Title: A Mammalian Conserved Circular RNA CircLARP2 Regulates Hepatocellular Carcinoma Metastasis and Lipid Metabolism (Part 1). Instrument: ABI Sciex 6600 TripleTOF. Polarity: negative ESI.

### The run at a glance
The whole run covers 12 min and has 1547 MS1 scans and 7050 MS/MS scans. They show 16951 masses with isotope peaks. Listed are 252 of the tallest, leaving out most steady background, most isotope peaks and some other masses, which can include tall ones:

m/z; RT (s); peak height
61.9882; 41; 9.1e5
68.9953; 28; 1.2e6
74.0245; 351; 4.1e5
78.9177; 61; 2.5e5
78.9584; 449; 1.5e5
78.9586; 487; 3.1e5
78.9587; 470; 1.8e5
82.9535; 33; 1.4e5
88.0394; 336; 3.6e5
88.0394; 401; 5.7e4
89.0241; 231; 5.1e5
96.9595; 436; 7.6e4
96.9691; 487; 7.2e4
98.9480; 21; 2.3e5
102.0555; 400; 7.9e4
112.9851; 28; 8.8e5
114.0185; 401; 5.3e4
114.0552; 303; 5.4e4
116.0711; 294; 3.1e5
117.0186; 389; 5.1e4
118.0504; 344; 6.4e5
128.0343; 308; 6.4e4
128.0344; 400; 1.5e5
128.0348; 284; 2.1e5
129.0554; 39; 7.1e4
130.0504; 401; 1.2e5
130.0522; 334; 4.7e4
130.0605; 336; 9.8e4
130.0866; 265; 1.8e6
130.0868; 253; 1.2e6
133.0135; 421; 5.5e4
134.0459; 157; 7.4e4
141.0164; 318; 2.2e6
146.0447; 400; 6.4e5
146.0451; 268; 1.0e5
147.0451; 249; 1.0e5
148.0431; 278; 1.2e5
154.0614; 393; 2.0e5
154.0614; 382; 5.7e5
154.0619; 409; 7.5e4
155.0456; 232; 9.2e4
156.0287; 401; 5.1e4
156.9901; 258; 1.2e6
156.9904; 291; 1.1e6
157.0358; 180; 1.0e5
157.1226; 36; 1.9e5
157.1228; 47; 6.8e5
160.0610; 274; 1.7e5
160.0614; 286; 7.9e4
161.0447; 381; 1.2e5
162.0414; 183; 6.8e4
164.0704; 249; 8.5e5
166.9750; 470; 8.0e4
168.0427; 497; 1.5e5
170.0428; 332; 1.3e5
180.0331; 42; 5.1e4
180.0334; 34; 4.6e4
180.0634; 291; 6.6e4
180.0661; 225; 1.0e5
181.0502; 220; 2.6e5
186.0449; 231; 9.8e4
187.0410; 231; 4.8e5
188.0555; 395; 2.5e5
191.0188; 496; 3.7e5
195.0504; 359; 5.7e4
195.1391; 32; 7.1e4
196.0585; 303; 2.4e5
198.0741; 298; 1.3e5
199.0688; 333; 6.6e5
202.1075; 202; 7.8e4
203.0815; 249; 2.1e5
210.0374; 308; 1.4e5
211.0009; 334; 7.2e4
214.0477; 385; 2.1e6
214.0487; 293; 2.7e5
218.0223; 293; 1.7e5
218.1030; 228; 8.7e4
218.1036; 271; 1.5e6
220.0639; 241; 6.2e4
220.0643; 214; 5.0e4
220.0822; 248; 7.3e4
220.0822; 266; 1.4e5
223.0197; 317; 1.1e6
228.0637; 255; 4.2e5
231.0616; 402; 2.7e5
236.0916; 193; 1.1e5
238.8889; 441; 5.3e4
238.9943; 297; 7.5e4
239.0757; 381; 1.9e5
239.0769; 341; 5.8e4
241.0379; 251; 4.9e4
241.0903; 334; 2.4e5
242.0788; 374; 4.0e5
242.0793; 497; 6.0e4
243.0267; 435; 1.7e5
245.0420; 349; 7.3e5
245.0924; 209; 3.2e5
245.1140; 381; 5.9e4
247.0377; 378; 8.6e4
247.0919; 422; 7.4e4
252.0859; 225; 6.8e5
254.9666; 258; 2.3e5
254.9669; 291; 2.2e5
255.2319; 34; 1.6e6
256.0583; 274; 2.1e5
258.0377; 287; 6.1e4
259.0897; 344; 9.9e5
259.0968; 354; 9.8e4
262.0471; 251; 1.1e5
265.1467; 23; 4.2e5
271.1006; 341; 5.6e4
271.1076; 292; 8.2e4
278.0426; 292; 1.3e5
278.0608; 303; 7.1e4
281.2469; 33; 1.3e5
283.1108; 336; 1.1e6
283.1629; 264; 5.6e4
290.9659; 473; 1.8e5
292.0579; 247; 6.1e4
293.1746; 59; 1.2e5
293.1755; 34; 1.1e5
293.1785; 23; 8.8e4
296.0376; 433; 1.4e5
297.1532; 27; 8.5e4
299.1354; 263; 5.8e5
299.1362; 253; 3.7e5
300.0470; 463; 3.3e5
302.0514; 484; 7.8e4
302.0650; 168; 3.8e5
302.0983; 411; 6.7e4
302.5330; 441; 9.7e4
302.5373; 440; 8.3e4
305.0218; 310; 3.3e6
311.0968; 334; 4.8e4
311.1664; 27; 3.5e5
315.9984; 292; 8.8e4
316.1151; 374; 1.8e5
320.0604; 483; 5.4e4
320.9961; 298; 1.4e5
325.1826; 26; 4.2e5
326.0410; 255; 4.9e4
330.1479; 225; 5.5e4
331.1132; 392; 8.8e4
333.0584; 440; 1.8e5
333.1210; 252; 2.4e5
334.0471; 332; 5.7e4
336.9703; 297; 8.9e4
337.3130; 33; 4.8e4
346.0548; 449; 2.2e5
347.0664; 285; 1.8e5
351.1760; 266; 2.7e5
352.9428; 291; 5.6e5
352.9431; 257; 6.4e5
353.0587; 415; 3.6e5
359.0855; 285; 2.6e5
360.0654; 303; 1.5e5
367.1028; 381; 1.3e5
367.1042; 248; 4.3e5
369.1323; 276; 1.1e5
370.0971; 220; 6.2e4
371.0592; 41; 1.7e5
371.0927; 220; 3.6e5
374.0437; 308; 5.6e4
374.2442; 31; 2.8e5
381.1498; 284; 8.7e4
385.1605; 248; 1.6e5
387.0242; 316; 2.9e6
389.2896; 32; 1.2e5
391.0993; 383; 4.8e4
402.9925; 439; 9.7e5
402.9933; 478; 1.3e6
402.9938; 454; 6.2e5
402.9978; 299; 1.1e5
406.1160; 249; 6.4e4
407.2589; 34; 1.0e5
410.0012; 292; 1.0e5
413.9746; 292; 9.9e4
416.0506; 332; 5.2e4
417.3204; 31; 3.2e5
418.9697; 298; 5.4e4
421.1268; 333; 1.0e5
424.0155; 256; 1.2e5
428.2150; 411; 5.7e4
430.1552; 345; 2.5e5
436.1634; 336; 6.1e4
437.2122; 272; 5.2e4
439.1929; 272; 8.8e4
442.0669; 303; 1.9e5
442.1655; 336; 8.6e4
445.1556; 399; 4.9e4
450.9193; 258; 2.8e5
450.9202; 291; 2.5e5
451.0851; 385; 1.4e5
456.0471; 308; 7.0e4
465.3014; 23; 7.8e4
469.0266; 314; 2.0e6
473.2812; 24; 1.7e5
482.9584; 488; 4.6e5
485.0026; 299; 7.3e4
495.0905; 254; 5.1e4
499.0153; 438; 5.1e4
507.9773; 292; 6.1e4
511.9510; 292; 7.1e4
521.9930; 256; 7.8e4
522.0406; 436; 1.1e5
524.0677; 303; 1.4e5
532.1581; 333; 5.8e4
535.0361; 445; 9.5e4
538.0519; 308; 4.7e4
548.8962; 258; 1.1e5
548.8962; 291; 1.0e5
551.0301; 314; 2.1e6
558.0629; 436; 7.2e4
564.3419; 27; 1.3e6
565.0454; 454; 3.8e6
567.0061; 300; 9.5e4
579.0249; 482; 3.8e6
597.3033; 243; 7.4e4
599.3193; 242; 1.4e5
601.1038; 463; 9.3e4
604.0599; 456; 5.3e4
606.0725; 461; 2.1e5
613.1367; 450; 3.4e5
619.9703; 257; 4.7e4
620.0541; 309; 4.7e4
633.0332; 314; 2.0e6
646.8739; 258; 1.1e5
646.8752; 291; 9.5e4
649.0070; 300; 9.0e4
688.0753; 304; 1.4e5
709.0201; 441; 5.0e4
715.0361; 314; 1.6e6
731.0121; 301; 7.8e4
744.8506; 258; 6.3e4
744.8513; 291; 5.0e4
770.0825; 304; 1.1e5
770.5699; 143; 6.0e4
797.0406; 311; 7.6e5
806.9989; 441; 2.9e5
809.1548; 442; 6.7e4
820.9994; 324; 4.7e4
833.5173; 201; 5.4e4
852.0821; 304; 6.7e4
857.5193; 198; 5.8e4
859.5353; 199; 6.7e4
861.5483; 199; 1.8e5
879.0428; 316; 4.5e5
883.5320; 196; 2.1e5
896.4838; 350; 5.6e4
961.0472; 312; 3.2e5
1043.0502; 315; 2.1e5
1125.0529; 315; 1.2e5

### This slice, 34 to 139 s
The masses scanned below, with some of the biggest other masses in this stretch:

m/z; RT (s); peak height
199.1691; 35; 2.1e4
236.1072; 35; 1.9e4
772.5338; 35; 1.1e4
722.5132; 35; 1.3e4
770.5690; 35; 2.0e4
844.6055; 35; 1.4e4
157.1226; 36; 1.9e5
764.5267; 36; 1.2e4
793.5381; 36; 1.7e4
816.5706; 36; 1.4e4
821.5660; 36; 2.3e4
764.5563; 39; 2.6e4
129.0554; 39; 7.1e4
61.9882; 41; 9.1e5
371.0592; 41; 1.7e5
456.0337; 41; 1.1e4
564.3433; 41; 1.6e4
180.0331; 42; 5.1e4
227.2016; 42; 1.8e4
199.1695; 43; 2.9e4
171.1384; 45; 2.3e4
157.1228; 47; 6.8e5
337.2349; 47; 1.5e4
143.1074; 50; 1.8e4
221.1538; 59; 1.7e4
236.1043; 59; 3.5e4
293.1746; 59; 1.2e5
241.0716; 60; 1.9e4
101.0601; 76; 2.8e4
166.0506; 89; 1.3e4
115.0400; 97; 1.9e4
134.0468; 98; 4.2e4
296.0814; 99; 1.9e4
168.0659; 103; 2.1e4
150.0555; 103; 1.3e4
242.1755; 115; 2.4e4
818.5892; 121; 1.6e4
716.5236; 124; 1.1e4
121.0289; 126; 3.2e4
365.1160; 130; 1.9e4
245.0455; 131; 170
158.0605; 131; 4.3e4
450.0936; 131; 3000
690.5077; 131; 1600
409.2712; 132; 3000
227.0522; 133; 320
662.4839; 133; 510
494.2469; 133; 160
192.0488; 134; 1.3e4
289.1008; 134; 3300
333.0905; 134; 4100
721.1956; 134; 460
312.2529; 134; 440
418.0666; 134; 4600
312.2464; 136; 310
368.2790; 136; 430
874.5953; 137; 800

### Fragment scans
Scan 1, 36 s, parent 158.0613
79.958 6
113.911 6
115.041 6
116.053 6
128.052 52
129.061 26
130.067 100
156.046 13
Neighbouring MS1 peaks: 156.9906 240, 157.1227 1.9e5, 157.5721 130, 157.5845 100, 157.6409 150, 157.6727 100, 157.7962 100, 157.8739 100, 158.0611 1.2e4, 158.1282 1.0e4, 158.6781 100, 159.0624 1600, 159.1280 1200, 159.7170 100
Likely formula C10H9NO ([M-H]-, ion C10H8NO-). This scan alone may not settle the call. The spectrum may be mixed.
Assigned peaks:
- 130.067: C9H8N- (loss of CO)
Candidates for C10H9NO [M-H]-, with the chance of each:
- 0.26 Indole-3-acetaldehyde, O=CCc1c[nH]c2ccccc12
- 0.04 Cc1[nH]c2ccccc2c1C=O
- 0.04 4-methyl-1H-indole-3-carbaldehyde, Cc1cccc2[nH]cc(C=O)c12
- 0.66 not listed

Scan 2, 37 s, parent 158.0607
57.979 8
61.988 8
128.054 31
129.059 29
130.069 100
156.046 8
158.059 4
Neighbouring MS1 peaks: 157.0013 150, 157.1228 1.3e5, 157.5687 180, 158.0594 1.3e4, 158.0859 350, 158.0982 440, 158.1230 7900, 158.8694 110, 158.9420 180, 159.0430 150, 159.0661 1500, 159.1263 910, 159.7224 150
Likely formula C10H9NO ([M-H]-, ion C10H8NO-).

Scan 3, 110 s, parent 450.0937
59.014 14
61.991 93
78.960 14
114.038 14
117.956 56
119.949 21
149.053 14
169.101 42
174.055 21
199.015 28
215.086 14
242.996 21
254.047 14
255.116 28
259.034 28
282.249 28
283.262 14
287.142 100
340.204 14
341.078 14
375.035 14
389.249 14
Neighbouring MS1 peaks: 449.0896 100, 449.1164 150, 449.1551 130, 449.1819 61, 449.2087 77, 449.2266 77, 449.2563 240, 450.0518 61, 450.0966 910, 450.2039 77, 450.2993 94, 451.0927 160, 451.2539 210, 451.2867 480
Small ions: 59.014 C2H3O2-. No confident formula. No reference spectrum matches.

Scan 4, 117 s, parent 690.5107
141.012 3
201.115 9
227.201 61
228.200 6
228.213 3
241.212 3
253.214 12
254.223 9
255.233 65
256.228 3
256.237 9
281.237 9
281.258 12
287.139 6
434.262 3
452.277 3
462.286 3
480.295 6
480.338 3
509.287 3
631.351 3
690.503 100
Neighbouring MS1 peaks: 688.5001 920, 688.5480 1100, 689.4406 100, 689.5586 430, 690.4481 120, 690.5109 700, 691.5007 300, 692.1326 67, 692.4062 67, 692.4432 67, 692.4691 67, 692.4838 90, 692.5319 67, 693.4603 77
Likely formula C37H74NO8P ([M-H]-, ion C37H73NO8P-). This scan alone may not settle the call.
Assigned peaks:
- 227.201: C14H27O2-
- 255.233: C16H31O2-
- 256.228: C15H30NO2-
- 287.139: C14H24O4P-
- 452.277: C21H43NO7P-
- 690.503: C37H73NO8P- precursor

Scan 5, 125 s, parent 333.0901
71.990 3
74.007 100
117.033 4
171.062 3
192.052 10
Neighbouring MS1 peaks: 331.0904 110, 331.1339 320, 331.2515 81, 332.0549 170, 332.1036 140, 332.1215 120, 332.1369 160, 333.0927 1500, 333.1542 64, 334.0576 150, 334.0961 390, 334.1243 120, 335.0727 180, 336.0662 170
Penicillin G, C16H18N2O4S, [M-H]-, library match (level 2). SMILES CC1(C)SC2C(N=C(O)Cc3ccccc3)C(=O)N2C1C(=O)O.
Assigned peaks:
- 71.990: C2H2NS-
- 74.007: C2H4NS-
- 117.033: C8H5O-

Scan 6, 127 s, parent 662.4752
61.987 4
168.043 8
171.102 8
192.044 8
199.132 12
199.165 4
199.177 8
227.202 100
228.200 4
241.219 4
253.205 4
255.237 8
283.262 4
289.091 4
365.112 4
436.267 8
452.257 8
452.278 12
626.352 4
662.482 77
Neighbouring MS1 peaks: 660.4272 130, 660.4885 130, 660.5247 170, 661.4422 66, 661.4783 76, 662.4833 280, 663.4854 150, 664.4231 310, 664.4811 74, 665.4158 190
Likely the lipid PE 30:0 (C35H70NO8P, [M-H]-).
Assigned peaks:
- 168.043: C4H11NO4P-
- 171.102: C9H15O3-
- 227.202: C14H27O2-
- 241.219: C15H29O2-
- 283.262: C18H35O2-
- 452.278: C21H43NO7P-
- 662.482: C35H69NO8P- precursor

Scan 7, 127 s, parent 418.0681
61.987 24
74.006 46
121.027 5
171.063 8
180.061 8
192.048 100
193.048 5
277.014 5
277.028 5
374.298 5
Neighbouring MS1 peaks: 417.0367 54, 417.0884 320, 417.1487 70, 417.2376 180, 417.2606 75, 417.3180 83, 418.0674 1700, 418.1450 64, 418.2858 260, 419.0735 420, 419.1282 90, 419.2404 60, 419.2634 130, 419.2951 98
Candidate ion formulas, none certain: C16H15F3N3O5S-, score 0.30. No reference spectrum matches.

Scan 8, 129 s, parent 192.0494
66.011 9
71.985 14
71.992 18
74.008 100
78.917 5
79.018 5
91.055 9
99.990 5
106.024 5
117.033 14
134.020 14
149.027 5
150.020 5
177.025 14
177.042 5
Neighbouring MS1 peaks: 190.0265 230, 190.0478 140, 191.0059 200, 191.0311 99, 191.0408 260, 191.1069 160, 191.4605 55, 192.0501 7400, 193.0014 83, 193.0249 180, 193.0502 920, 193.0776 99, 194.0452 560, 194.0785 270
Ion formula C10H10NOS-; adduct and structure open. Class: Benzene and substituted derivatives.
Assigned peaks:
- 71.992: C2H2NS- (loss of C8H8O)
- 74.008: C2H4NS- (loss of C8H6O)
- 79.018: C5H3O- (loss of C5H7NS)
- 91.055: C7H7- (loss of C3H3NOS)
- 117.033: C8H5O- (loss of C2H5NS)

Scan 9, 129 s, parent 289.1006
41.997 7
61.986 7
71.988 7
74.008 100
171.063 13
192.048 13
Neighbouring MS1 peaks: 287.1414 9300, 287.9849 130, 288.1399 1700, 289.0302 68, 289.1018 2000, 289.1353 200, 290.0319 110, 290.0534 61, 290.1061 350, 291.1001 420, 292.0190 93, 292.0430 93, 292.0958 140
Likely formula C15H18N2O2S ([M-H]-, ion C15H17N2O2S-).
Assigned peaks:
- 74.008: C2H4NS-
- 192.048: C10H10NOS- (loss of C5H7NO)
Candidates for C15H18N2O2S [M-H]-, with the chance of each:
- 0.20 CC1(C)CN2C(=O)C(NC(=O)Cc3ccccc3)C2S1 (in silico)
- 0.80 not listed

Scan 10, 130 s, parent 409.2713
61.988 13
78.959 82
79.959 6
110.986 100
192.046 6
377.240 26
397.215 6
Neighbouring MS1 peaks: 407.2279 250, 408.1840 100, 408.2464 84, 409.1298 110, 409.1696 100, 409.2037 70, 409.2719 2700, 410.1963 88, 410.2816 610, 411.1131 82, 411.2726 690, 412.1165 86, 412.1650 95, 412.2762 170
Candidate ion formulas, none certain: C20H42O6P-, score 0.40. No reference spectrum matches.

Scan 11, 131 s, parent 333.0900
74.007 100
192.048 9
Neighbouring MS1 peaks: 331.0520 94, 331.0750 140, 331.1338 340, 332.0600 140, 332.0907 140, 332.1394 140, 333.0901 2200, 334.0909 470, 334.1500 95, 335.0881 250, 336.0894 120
[M-H]- of C16H18N2O4S: Penicillin G, CC1(C)SC2C(NC(=O)Cc3ccccc3)C(=O)N2C1C(=O)O, or an isomer much like it.
Assigned peaks:
- 74.007: C2H4NS-
- 192.048: C10H10NOS- (loss of C6H7NO3)

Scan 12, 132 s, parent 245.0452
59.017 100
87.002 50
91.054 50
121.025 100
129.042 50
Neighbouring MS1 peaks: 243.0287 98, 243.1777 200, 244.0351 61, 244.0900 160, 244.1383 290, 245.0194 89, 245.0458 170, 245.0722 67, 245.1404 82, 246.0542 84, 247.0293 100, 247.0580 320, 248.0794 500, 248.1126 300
Tentative composition C13H9O5-. Some main peaks are unassigned, so the spectrum may be mixed. The spectrum may be mixed.

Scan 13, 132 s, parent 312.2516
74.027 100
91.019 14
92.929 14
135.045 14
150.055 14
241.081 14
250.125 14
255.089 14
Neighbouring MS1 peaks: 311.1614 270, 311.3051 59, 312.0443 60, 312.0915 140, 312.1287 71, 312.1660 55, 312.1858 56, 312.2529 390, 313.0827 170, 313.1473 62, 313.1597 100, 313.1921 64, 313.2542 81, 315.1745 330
Tentative composition C18H34NO3-. This scan alone may not settle the call. Some main peaks are unassigned, so the spectrum may be mixed. The spectrum may be mixed.

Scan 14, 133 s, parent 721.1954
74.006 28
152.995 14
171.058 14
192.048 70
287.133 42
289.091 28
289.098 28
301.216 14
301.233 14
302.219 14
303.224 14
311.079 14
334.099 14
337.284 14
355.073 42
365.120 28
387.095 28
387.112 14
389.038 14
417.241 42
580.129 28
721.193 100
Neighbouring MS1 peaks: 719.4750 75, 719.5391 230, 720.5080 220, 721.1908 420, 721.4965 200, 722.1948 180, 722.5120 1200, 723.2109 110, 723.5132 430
Tentative composition C30H34BrN12O5-. This scan alone may not settle the call. The spectrum may be mixed.
Candidates for C30H35BrN12O5 [M-H]-, with the chance of each:
- 0.18 Brostallicin, C=C(Br)C(=O)Nc1cc(C(=O)Nc2cc(C(=O)Nc3cc(C(=O)Nc4cc(C(=O)NCCNC(=N)N)n(C)c4)n(C)c3)n(C)c2)n(C)c1
- 0.82 not listed

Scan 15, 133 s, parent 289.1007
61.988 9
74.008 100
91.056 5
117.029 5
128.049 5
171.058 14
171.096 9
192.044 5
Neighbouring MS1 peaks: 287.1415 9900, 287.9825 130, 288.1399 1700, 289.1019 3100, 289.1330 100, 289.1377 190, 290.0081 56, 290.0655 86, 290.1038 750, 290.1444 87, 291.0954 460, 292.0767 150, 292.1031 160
Likely formula C15H18N2O2S ([M-H]-, ion C15H17N2O2S-).
Assigned peaks:
- 74.008: C2H4NS-
- 91.056: C7H7- (loss of C8H10N2O2S)
- 128.049: C9H6N- (loss of C6H11NO2S)
Candidates for C15H18N2O2S [M-H]-, with the chance of each:
- 0.20 CC1(C)CN2C(=O)C(NC(=O)Cc3ccccc3)C2S1 (in silico)
- 0.80 not listed

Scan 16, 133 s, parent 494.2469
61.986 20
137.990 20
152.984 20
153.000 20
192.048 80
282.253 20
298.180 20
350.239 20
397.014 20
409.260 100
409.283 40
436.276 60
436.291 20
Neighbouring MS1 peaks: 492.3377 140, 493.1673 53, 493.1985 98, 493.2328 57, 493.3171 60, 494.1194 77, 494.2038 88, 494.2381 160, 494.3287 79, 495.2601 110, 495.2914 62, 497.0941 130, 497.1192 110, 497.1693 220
Candidate ion formulas, none certain: C28H36N3O3S-, score 0.19. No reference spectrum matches.

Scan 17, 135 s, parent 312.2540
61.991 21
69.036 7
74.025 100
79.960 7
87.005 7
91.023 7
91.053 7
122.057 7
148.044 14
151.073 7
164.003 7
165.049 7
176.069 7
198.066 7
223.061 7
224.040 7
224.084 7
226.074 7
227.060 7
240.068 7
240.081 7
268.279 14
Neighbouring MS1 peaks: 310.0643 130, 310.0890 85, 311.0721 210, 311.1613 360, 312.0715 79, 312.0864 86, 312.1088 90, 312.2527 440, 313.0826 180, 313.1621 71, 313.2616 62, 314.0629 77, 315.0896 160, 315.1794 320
Tentative composition C18H34NO3-.
Assigned peaks:
- 69.036: C4H5O-
- 74.025: C2H4NO2-

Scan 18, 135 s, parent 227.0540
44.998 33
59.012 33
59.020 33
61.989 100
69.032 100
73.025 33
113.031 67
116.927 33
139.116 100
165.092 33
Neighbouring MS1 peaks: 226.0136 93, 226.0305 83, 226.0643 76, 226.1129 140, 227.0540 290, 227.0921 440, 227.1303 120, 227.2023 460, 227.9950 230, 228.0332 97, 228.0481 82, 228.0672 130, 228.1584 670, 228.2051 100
Tentative composition C10H11O6-. This scan alone may not settle the call. Some main peaks are unassigned, so the spectrum may be mixed. The spectrum may be mixed.

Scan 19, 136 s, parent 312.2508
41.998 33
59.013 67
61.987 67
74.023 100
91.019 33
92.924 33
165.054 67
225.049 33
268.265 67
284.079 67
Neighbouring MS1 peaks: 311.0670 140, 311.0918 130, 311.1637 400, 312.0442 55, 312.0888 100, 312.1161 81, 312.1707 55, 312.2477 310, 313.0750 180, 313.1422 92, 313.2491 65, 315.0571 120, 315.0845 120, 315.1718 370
Tentative composition C18H34NO3-. This scan alone may not settle the call.

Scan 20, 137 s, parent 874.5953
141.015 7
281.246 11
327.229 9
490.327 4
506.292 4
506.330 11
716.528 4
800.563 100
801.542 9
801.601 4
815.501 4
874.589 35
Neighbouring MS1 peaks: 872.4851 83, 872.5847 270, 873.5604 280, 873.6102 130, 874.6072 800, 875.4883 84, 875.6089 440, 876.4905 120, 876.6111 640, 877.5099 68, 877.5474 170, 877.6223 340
Tentative composition C50H85NO9P-.
Assigned peaks:
- 281.246: C18H33O2-
- 327.229: C15H36O5P-
- 490.327: C25H49NO6P-
- 506.292: C24H45NO8P-
- 716.528: C39H75NO8P- (loss of C11H10O)
- 801.542: C47H78O8P- (loss of C3H7NO)
- 874.589: C50H85NO9P- precursor

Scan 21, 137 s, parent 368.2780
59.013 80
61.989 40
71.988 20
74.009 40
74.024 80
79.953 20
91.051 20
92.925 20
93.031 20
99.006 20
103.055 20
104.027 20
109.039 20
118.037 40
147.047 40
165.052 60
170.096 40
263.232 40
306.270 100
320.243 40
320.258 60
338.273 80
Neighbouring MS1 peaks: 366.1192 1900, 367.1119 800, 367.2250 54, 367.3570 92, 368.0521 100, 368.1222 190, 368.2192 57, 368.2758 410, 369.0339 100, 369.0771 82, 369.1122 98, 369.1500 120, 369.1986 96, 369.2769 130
Tentative composition C21H38NO4-. This scan alone may not settle the call. Some main peaks are unassigned, so the spectrum may be mixed. The spectrum may be mixed.

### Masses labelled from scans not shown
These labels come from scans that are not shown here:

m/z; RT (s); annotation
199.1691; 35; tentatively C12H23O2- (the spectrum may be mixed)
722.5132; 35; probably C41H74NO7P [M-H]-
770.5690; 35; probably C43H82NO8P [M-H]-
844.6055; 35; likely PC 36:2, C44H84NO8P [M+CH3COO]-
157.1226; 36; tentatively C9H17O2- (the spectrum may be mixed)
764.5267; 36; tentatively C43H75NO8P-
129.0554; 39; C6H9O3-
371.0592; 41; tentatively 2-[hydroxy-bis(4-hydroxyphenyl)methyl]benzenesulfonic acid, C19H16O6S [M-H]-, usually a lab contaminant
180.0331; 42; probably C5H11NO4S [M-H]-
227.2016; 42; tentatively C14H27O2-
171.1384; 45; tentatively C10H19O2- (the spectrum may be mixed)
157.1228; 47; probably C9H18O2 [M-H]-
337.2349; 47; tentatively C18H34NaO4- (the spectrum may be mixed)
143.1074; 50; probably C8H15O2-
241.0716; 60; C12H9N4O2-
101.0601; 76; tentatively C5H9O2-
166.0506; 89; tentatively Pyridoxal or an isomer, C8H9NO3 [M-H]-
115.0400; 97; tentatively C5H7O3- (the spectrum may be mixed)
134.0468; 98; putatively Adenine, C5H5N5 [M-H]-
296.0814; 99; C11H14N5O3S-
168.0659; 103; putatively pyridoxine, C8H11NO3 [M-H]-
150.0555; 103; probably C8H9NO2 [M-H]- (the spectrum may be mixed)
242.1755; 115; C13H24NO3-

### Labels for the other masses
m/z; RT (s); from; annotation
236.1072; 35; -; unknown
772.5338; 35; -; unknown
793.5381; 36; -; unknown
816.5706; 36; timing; probably [M+HCOO]- of the molecule that gives 770.5690 (C43H82NO8P)
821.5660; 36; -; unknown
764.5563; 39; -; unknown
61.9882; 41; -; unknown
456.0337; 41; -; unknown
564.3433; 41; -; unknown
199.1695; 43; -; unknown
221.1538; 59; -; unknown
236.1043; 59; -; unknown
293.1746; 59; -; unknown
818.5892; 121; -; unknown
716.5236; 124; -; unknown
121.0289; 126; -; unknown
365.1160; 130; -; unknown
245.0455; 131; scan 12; tentatively C13H9O5- (the spectrum may be mixed)
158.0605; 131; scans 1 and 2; probably C10H9NO [M-H]- (the spectrum may be mixed)
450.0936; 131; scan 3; unknown
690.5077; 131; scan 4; probably C37H74NO8P [M-H]-
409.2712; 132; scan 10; unknown
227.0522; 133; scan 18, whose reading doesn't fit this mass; unknown
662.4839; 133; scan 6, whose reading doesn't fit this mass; unknown
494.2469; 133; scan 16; unknown
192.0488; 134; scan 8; C10H10NOS-
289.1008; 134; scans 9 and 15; probably C15H18N2O2S [M-H]-
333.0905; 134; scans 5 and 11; putatively Penicillin G, C16H18N2O4S [M-H]-
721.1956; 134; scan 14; tentatively C30H34BrN12O5- (the spectrum may be mixed)
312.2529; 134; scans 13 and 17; tentatively C18H34NO3- (the spectrum may be mixed)
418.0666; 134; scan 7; unknown
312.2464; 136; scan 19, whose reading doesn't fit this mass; unknown
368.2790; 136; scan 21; tentatively C21H38NO4- (the spectrum may be mixed)
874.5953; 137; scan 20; tentatively C50H85NO9P-

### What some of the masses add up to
- At 35 s, 2 masses probably come from one molecule, C43H82NO8P: 770.5690 [M-H]- and 816.5706 [M+HCOO]-.